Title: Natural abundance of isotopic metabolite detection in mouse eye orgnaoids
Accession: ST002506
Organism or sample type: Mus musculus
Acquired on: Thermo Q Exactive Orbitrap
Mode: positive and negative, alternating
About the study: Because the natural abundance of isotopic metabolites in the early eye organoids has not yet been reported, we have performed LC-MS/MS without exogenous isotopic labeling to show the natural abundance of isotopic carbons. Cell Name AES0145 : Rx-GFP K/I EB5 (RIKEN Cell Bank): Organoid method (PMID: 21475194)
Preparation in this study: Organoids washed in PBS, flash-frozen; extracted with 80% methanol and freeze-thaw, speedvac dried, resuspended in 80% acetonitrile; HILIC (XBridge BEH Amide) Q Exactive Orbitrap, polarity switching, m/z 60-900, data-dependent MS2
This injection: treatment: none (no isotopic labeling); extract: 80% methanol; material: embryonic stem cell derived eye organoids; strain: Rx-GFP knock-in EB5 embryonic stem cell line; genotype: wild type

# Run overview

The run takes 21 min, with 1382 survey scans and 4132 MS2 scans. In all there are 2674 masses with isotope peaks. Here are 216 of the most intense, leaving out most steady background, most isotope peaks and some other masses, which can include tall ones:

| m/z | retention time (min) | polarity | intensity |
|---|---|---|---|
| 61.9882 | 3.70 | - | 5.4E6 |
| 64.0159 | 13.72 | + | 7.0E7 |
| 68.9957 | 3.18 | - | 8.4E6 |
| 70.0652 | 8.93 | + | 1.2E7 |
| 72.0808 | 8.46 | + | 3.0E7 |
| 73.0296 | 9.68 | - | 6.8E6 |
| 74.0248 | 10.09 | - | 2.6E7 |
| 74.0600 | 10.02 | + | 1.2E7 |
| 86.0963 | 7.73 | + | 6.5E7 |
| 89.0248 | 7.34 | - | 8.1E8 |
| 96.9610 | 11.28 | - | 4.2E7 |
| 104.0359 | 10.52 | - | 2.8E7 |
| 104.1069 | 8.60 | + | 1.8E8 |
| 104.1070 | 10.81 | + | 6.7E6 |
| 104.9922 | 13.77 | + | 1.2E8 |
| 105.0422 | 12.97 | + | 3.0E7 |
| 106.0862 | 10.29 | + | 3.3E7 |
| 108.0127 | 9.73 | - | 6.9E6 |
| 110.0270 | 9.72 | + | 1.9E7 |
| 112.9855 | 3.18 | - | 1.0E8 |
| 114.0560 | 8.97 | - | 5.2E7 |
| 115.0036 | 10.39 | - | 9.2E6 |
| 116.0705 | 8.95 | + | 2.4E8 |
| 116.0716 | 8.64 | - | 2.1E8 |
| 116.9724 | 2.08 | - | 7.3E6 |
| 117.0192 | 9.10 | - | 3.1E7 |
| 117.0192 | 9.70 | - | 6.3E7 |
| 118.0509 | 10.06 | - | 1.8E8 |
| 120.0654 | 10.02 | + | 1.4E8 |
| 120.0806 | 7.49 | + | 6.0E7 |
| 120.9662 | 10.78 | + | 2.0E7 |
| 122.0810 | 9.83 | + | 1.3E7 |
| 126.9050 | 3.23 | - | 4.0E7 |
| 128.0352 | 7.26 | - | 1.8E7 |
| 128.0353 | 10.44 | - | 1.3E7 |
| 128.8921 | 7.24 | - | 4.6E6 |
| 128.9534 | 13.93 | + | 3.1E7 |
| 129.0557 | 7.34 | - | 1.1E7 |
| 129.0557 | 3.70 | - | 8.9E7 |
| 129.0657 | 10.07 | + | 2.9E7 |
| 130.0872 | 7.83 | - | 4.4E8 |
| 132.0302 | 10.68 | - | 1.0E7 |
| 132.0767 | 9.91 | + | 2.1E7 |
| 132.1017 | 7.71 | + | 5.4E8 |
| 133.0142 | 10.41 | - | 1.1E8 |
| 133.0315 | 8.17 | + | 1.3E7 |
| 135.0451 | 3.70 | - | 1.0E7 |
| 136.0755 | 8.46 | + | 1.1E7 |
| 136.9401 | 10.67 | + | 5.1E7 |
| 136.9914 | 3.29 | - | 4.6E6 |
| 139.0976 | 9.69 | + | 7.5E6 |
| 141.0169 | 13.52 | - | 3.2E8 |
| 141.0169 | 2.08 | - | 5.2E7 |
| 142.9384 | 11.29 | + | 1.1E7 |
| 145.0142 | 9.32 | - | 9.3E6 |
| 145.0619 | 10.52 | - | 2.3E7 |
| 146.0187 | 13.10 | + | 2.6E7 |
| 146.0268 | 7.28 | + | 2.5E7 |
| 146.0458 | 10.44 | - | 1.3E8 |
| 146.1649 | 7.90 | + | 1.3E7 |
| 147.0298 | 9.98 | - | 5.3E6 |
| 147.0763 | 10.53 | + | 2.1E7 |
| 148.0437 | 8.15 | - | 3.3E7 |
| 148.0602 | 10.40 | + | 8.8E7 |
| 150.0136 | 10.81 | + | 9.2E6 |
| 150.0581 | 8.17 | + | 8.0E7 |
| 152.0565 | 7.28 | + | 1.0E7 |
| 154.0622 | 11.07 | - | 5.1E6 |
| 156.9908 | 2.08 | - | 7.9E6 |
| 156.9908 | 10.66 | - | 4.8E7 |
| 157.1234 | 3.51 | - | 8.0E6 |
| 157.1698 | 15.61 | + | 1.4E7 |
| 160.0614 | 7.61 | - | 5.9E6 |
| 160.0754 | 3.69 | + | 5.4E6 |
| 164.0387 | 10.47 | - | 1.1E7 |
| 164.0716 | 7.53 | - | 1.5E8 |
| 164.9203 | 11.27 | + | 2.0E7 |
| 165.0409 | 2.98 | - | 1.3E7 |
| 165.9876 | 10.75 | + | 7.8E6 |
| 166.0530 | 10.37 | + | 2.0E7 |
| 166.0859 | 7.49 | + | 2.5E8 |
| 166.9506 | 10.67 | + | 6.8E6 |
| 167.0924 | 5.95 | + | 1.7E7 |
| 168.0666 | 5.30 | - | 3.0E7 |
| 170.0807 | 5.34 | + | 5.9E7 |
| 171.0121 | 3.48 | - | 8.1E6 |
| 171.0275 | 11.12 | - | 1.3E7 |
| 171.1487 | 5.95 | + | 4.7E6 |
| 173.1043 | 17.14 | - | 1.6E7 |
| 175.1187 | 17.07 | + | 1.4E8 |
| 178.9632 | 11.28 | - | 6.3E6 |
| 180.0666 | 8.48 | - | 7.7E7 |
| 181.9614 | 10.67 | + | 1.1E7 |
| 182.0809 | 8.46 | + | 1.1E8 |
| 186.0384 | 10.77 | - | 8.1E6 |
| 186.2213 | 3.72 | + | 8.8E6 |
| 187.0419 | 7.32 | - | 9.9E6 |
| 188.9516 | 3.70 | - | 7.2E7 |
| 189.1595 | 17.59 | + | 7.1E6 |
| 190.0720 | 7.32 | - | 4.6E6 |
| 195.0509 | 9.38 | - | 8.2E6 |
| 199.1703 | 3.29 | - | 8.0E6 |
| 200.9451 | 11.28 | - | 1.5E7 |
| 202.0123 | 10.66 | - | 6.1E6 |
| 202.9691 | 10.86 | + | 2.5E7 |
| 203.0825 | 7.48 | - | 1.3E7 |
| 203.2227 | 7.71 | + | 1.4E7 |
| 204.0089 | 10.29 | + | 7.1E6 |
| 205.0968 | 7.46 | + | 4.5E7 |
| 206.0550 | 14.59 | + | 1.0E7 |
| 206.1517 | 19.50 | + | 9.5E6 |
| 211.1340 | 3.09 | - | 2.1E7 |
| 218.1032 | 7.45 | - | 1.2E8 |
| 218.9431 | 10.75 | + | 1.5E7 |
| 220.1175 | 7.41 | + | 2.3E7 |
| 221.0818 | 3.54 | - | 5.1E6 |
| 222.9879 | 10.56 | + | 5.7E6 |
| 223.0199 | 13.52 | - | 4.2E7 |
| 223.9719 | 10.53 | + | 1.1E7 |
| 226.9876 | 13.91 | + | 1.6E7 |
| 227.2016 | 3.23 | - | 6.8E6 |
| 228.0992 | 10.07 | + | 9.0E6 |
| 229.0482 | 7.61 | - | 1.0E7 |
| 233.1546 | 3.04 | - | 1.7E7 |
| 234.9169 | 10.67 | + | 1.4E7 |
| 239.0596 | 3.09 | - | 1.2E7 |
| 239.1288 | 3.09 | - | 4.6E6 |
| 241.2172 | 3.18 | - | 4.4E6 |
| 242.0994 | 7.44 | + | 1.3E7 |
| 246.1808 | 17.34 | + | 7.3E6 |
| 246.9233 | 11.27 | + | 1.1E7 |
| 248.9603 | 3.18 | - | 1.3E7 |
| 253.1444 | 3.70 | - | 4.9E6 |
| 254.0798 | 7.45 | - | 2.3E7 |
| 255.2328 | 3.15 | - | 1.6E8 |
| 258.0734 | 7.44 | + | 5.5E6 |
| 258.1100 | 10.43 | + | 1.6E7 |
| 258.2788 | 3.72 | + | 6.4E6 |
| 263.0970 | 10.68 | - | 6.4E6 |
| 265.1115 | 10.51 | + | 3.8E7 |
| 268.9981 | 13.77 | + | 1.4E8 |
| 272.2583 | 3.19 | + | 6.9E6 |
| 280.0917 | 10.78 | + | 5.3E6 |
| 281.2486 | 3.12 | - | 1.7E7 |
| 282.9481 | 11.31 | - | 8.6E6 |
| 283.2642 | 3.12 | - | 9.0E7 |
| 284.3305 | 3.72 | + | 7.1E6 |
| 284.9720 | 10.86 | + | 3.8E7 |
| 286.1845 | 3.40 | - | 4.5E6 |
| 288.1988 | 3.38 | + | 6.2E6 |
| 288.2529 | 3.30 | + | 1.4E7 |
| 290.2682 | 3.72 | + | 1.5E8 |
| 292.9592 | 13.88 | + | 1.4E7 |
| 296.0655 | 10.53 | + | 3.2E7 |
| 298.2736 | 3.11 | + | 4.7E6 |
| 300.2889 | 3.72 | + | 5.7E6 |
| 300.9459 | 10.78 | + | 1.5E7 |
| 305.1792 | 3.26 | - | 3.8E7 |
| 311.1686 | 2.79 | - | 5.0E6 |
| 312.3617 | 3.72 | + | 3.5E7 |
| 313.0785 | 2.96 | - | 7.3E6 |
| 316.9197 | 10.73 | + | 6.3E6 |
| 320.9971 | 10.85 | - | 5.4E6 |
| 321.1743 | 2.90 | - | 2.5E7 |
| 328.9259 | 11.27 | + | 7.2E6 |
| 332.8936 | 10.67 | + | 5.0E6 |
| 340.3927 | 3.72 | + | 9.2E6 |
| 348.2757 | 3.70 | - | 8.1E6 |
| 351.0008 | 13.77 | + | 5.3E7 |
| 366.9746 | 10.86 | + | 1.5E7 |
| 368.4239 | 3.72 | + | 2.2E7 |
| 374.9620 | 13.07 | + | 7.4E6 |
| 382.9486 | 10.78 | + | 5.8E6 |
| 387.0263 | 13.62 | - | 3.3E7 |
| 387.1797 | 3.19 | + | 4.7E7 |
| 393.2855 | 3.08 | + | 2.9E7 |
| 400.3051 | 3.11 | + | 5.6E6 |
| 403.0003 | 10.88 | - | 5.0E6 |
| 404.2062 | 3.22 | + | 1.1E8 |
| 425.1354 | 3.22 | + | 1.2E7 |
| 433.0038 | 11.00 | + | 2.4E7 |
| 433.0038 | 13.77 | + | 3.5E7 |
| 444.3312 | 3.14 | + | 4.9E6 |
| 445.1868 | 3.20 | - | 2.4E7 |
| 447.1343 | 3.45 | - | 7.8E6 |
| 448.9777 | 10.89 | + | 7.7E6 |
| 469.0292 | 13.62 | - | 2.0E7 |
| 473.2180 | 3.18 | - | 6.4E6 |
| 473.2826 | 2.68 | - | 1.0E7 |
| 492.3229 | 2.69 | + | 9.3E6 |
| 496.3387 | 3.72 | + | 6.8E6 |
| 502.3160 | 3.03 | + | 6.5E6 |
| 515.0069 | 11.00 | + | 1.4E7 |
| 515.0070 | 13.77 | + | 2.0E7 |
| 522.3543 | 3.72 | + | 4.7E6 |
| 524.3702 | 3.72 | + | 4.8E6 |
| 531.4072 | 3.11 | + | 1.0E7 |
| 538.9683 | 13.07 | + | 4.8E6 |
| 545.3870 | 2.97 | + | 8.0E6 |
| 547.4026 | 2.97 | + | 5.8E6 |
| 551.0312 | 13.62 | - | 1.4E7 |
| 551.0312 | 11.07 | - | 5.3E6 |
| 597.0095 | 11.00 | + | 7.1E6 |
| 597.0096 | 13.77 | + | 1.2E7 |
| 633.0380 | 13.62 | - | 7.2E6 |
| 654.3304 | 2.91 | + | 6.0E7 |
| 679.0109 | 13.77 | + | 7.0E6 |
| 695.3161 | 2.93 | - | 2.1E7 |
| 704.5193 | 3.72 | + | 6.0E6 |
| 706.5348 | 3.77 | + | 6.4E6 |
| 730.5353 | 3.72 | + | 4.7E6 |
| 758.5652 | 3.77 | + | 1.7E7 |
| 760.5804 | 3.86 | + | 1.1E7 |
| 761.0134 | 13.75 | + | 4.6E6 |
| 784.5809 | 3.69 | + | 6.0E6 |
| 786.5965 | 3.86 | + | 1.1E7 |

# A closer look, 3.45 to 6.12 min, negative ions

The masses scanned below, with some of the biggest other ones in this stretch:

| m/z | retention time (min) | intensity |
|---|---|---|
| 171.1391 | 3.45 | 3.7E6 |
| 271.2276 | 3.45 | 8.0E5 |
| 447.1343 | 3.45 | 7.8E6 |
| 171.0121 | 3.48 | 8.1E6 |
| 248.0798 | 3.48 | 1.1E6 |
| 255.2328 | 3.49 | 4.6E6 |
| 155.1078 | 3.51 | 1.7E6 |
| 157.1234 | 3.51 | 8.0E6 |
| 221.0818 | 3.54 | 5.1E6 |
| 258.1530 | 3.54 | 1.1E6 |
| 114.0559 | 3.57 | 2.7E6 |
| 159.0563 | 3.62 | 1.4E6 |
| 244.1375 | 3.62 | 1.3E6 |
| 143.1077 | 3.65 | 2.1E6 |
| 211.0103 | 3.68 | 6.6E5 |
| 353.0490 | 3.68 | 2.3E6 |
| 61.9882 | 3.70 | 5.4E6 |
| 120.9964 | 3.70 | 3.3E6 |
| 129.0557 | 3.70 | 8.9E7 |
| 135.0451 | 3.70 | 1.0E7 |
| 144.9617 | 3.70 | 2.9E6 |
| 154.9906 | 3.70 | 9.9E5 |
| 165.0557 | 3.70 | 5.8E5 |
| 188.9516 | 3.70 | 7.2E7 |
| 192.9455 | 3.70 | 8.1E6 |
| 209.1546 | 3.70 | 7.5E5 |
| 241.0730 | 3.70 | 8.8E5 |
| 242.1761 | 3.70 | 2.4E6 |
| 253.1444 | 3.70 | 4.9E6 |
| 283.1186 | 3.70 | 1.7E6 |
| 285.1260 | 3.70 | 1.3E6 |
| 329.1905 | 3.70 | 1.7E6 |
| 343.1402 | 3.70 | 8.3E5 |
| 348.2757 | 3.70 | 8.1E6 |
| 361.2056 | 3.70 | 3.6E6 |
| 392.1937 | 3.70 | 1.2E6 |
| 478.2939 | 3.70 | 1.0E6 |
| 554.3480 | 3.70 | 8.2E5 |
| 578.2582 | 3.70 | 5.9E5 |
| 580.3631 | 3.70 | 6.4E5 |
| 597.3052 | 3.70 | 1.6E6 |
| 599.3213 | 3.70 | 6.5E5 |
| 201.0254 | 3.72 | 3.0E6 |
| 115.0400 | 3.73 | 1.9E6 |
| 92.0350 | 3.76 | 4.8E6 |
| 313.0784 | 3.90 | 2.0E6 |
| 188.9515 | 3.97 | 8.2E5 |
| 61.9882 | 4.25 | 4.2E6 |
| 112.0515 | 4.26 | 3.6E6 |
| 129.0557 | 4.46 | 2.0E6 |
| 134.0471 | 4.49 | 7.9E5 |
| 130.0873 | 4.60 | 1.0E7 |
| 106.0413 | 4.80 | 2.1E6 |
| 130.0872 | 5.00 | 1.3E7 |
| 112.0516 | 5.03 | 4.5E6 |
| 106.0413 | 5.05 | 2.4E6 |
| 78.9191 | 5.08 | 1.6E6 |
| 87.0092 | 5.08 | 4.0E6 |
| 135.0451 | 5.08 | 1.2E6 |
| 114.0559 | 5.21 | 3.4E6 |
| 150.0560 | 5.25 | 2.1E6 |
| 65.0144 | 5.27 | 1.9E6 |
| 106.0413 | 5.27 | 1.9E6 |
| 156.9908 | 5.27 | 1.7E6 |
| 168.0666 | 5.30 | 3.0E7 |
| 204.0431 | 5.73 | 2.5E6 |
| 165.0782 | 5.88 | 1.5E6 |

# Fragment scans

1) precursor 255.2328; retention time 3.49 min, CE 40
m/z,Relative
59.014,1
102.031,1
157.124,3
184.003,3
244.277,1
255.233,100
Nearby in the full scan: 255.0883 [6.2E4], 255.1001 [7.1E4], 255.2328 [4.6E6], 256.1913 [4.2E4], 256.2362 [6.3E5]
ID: Ion formula C16H31O2-; adduct and structure open. (p = 0.90).
Peaks: 255.233 precursor | 157.124 C9H17O2- (C7H14 lost) | 59.014 C2H3O2-
Structure candidates for C16H32O2 [M-H]-, most likely first: heptyl nonanoate, CCCCCCCCC(=O)OCCCCCCC: 0.12 | none of these: 0.88

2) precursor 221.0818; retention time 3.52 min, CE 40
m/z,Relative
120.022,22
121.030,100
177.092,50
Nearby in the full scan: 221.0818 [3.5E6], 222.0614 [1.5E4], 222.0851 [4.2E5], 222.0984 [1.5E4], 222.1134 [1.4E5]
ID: Likely formula C12H14O4 ([M-H]-, ion C12H13O4-). (p = 1.00). Likely class: Benzene and substituted derivatives.
Peaks: 177.092 C11H13O2- (CO2 lost) | 121.030 C7H5O2- | 120.022 C7H4O2-•
Structure candidates for C12H14O4 [M-H]-, most likely first: 4-butoxycarbonylbenzoic acid, CCCCOC(=O)c1ccc(C(=O)O)cc1: 0.12 | none of these: 0.88

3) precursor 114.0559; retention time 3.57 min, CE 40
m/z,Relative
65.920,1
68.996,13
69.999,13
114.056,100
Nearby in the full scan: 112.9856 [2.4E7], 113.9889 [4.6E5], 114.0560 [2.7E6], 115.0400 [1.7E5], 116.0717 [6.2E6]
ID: Best ion formula, uncertain: C5H8NO2-.

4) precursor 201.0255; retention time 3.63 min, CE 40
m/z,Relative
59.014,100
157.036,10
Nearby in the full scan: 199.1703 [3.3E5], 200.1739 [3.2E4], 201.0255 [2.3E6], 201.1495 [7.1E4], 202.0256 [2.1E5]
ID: Losses from the precursor: CO2 to 157.036. Ranked ion formulas (unconfirmed): C5H13O4S2-, score 0.15.

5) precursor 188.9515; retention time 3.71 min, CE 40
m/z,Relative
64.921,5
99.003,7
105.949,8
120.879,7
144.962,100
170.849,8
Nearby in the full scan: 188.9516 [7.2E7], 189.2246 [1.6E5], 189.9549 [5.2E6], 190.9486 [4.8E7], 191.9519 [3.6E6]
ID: Likely formula C7H4Cl2O2 ([M-H]-, ion C7H3Cl2O2-). (p = 0.99). Likely class: Benzene and substituted derivatives.
Peaks: 144.962 C6H3Cl2- (CO2 lost)
Structure candidates for C7H4Cl2O2 [M-H]-, most likely first: 2,4-Dichlorobenzoic acid, O=C(O)c1ccc(Cl)cc1Cl: 0.45 | 2,5-dichlorobenzoic acid, O=C(O)c1cc(Cl)ccc1Cl: 0.11 | 3,4-dichlorobenzoic acid, O=C(O)c1ccc(Cl)c(Cl)c1: 0.11 | none of these: 0.33

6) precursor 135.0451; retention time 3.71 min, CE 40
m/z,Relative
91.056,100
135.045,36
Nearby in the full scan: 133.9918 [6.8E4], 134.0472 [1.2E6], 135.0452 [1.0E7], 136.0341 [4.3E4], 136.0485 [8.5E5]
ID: Likely formula C8H8O2 ([M-H]-, ion C8H7O2-). This scan alone may not settle the call. (p = 0.87).
Peaks: 135.045 precursor | 91.056 C7H7- (CO2 lost)

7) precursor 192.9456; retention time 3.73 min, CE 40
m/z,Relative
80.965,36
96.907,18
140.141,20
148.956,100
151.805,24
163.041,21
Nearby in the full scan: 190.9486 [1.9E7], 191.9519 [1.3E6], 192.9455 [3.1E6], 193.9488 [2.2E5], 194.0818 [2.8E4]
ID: Likely inorganic or metal-containing ion. (p = 0.65)

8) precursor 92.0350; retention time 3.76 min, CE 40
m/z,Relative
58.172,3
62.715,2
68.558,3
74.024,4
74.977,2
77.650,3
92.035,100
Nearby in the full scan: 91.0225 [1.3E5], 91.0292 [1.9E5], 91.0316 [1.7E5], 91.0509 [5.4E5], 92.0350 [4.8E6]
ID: Best ion formula, uncertain: C2H6NO3-. This scan alone may not settle the call.

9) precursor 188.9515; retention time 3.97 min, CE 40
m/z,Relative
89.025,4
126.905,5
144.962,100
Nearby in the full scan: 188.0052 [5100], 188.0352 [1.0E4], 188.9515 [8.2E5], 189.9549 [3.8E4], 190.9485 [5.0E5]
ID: Likely formula C7H4Cl2O2 ([M-H]-, ion C7H3Cl2O2-). (p = 0.96).
Peaks: 144.962 C6H3Cl2- (CO2 lost)
Structure candidates for C7H4Cl2O2 [M-H]-, most likely first: 2,4-Dichlorobenzoic acid, O=C(O)c1ccc(Cl)cc1Cl: 0.37 | 3,4-dichlorobenzoic acid, O=C(O)c1ccc(Cl)c(Cl)c1: 0.14 | 2,5-dichlorobenzoic acid, O=C(O)c1cc(Cl)ccc1Cl: 0.14 | none of these: 0.35

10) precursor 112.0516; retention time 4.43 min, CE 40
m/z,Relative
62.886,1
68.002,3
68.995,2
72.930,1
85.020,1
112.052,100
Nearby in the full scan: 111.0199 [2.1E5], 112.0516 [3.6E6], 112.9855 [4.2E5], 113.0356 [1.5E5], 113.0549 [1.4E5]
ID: Likely formula C4H7N3O ([M-H]-, ion C4H6N3O-).

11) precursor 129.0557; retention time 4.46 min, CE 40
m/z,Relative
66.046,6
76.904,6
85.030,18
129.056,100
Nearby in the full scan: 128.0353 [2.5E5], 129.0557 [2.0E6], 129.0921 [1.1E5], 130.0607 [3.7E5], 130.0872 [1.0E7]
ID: Ion formula C6H9O3-; adduct and structure open. (p = 0.94).
Peaks: 129.056 precursor | 85.030 C4H5O2- (C2H4O lost)

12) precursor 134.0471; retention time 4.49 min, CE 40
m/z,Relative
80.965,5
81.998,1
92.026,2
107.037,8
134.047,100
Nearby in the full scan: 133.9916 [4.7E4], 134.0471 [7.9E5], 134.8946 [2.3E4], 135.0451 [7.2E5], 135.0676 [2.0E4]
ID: Ion formula C5H4N5-; adduct and structure open. (p = 1.00).
Peaks: 134.047 precursor | 107.037 C4H3N4- (HCN lost) | 92.026 C4H2N3- (CH2N2 lost)

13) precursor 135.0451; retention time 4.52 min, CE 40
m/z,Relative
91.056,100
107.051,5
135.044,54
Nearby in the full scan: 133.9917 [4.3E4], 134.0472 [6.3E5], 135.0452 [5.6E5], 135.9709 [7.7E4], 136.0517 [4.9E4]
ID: Likely formula C8H8O2 ([M-H]-, ion C8H7O2-). (p = 0.82).
Peaks: 135.044 precursor | 107.051 C7H7O- (CO lost) | 91.056 C7H7- (CO2 lost)
Structure candidates for C8H8O2 [M-H]-, most likely first: o-Toluic acid, Cc1ccccc1C(=O)O: 0.07 | 4-Methylbenzoic acid, Cc1ccc(C(=O)O)cc1: 0.06 | none of these: 0.87

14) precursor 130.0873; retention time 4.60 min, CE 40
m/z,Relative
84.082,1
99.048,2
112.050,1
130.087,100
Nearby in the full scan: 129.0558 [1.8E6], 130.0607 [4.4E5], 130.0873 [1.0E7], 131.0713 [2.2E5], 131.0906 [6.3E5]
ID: Ion formula C6H12NO2-; adduct and structure open.

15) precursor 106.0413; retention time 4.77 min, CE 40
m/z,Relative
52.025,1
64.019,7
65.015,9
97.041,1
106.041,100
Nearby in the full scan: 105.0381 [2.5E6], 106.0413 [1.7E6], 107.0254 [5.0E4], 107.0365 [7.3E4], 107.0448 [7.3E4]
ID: Likely formula C5H5N3 ([M-H]-, ion C5H4N3-). (p = 0.98).
Peaks: 106.041 precursor | 65.015 C3HN2- (C2H3N lost) | 64.019 C4H2N- (CH2N2 lost)

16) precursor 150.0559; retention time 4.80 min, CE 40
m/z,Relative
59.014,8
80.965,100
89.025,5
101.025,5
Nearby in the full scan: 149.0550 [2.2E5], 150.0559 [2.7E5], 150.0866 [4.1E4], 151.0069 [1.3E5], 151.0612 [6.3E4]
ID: Ion formula C8H8NO2-; adduct and structure open. This scan alone may not settle the call. Some main peaks are unassigned, so the spectrum may be mixed.

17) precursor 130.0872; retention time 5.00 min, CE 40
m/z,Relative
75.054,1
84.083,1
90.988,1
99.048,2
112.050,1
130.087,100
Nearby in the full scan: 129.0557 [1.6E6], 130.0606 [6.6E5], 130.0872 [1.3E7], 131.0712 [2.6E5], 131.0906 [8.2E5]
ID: Ion formula C6H12NO2-; adduct and structure open.

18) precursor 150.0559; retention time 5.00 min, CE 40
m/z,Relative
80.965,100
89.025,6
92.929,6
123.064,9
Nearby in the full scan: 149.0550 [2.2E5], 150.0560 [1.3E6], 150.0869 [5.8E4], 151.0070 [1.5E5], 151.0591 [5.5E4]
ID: Ion formula C8H8NO2-; adduct and structure open. This scan alone may not settle the call. Some main peaks are unassigned, so the spectrum may be mixed.

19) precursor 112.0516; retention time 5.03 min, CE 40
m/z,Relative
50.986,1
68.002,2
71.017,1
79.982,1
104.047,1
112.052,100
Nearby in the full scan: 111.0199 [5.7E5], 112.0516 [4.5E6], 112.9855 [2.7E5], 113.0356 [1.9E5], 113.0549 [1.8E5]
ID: Likely formula C4H7N3O ([M-H]-, ion C4H6N3O-).

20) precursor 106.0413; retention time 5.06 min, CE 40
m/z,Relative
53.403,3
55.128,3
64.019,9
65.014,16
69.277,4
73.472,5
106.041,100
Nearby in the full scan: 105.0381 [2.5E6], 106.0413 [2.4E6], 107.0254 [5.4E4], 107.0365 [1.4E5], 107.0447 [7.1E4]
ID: Likely formula C5H5N3 ([M-H]-, ion C5H4N3-). (p = 0.99).
Peaks: 106.041 precursor | 65.014 C3HN2- (C2H3N lost) | 64.019 C4H2N- (CH2N2 lost)

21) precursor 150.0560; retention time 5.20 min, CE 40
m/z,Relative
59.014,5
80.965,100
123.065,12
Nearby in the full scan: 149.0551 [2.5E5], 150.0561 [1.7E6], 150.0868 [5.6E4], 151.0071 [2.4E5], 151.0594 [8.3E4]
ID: Ion formula C8H8NO2-; adduct and structure open. This scan alone may not settle the call. Some main peaks are unassigned, so the spectrum may be mixed.

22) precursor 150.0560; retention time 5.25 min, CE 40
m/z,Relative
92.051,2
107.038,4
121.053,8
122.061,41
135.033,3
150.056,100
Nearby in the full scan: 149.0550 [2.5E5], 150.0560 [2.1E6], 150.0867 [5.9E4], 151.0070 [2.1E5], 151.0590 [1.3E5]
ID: Ion formula C8H8NO2-; adduct and structure open. (p = 1.00).
Peaks: 150.056 precursor | 122.061 C7H8NO- (CO lost) | 121.053 C7H7NO-• | 107.038 C6H5NO-• | 92.051 C6H6N- (C2H2O2 lost)

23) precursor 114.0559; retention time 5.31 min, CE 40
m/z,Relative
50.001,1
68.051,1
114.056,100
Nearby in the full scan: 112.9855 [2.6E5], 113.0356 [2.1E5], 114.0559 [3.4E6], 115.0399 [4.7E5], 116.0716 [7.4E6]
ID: Ion formula C5H8NO2-; adduct and structure open. This scan alone may not settle the call. (p = 0.98).
Peaks: 114.056 precursor | 68.051 C4H6N- (CH2O2 lost)

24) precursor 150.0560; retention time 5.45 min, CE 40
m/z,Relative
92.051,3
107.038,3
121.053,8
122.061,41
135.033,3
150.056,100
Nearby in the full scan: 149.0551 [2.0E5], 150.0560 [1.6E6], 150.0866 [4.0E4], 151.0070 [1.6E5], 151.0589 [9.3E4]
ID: Ion formula C8H8NO2-; adduct and structure open. (p = 1.00).
Peaks: 150.056 precursor | 122.061 C7H8NO- (CO lost) | 121.053 C7H7NO-• | 92.051 C6H6N- (C2H2O2 lost)

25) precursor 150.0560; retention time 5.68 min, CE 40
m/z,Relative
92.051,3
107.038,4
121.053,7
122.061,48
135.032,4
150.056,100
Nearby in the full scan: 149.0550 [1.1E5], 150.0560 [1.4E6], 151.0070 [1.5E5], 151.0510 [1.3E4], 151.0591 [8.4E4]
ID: Ion formula C8H8NO2-; adduct and structure open. (p = 1.00).
Peaks: 150.056 precursor | 122.061 C7H8NO- (CO lost) | 121.053 C7H7NO-• | 92.051 C6H6N- (C2H2O2 lost)

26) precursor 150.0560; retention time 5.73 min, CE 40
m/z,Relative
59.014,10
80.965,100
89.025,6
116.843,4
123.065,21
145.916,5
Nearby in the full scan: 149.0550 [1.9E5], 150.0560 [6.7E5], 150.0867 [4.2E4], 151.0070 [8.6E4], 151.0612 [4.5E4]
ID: Ion formula C8H8NO2-; adduct and structure open. This scan alone may not settle the call. Some main peaks are unassigned, so the spectrum may be mixed.

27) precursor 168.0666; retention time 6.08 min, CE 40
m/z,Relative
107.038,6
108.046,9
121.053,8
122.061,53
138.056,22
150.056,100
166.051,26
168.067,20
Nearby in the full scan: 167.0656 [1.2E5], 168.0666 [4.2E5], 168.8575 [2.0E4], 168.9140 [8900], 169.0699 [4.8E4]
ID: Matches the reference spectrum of pyridoxine. Formula C8H11NO3, ion [M-H]-, structure Cc1ncc(CO)c(CO)c1O.
Peaks: 168.067 precursor | 150.056 C8H8NO2- (H2O lost) | 138.056 C7H8NO2- (CH2O lost) | 122.061 C7H8NO- (CH2O2 lost) | 108.046 C6H6NO- (C2H4O2 lost)

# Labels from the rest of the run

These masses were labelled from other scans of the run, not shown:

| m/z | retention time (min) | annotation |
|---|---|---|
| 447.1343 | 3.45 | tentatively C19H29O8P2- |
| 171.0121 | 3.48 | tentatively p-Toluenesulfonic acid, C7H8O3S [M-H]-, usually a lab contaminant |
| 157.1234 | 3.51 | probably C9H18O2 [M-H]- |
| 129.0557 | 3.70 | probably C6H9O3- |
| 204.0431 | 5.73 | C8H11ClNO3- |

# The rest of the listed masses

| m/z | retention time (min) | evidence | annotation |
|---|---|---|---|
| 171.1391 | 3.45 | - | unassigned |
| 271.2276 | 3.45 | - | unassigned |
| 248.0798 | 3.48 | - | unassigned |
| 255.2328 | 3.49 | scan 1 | C16H31O2- |
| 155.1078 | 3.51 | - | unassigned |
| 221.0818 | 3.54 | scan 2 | probably C12H14O4 [M-H]- |
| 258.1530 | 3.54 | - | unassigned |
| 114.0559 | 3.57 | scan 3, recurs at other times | tentatively C5H8NO2- (perhaps background, or a peak's tail) |
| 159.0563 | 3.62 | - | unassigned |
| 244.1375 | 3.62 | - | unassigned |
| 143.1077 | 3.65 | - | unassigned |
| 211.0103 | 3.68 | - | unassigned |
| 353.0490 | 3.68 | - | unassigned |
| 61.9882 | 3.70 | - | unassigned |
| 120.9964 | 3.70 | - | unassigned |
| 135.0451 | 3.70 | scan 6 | probably C8H8O2 [M-H]- |
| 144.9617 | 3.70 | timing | probably an in-source fragment of the molecule that gives 188.9516 (C7H4Cl2O2) |
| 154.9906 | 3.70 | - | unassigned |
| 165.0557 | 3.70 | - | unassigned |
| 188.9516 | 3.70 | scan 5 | probably C7H4Cl2O2 [M-H]- |
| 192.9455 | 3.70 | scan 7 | probably an inorganic or metal-containing ion |
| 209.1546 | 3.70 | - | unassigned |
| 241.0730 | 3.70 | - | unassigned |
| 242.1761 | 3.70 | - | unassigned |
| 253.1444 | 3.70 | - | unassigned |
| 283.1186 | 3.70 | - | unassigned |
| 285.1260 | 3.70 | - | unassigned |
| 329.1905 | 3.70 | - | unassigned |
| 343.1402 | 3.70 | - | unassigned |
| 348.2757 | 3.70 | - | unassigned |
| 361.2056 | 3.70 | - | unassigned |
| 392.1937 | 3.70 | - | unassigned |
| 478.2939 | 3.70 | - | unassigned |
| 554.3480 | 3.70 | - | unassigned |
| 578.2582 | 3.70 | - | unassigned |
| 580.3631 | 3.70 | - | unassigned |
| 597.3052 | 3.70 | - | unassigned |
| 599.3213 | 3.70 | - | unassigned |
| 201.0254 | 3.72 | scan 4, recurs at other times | unassigned (perhaps background, or a peak's tail) |
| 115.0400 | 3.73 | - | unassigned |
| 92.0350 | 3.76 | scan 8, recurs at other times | tentatively C2H6NO3- (perhaps background, or a peak's tail) |
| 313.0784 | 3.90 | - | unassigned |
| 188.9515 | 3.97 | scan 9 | probably C7H4Cl2O2 [M-H]- |
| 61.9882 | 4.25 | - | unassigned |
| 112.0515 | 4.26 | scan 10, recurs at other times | probably C4H7N3O [M-H]- (perhaps background, or a peak's tail) |
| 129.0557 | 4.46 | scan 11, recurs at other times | C6H9O3- (perhaps background, or a peak's tail) |
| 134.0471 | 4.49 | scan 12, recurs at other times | C5H4N5- (perhaps background, or a peak's tail) |
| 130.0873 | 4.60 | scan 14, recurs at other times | probably C6H12NO2- (perhaps background, or a peak's tail) |
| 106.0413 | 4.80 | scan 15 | probably C5H5N3 [M-H]- |
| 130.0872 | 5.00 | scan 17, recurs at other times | probably C6H12NO2- (perhaps background, or a peak's tail) |
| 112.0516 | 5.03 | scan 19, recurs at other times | probably C4H7N3O [M-H]- (perhaps background, or a peak's tail) |
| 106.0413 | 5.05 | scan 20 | probably C5H5N3 [M-H]- |
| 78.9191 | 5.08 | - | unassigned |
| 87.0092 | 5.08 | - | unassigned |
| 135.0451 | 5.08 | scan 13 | probably C8H8O2 [M-H]- |
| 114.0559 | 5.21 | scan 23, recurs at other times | probably C5H8NO2- (perhaps background, or a peak's tail) |
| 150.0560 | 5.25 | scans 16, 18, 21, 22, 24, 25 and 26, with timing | probably [M-H-H2O]- of the molecule that gives 168.0666 (putatively pyridoxine) |
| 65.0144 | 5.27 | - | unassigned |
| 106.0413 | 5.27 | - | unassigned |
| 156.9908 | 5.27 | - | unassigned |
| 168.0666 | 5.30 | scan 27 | putatively pyridoxine, C8H11NO3 [M-H]- |
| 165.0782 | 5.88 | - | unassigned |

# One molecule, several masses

- At 3.70 min, 2 masses probably come from one molecule, C7H4Cl2O2: 188.9516 [M-H]- and 144.9617 fragment.
- At 5.30 min, 2 masses probably come from one molecule, putatively pyridoxine (C8H11NO3): 168.0666 [M-H]- and 150.0560 [M-H-H2O]-.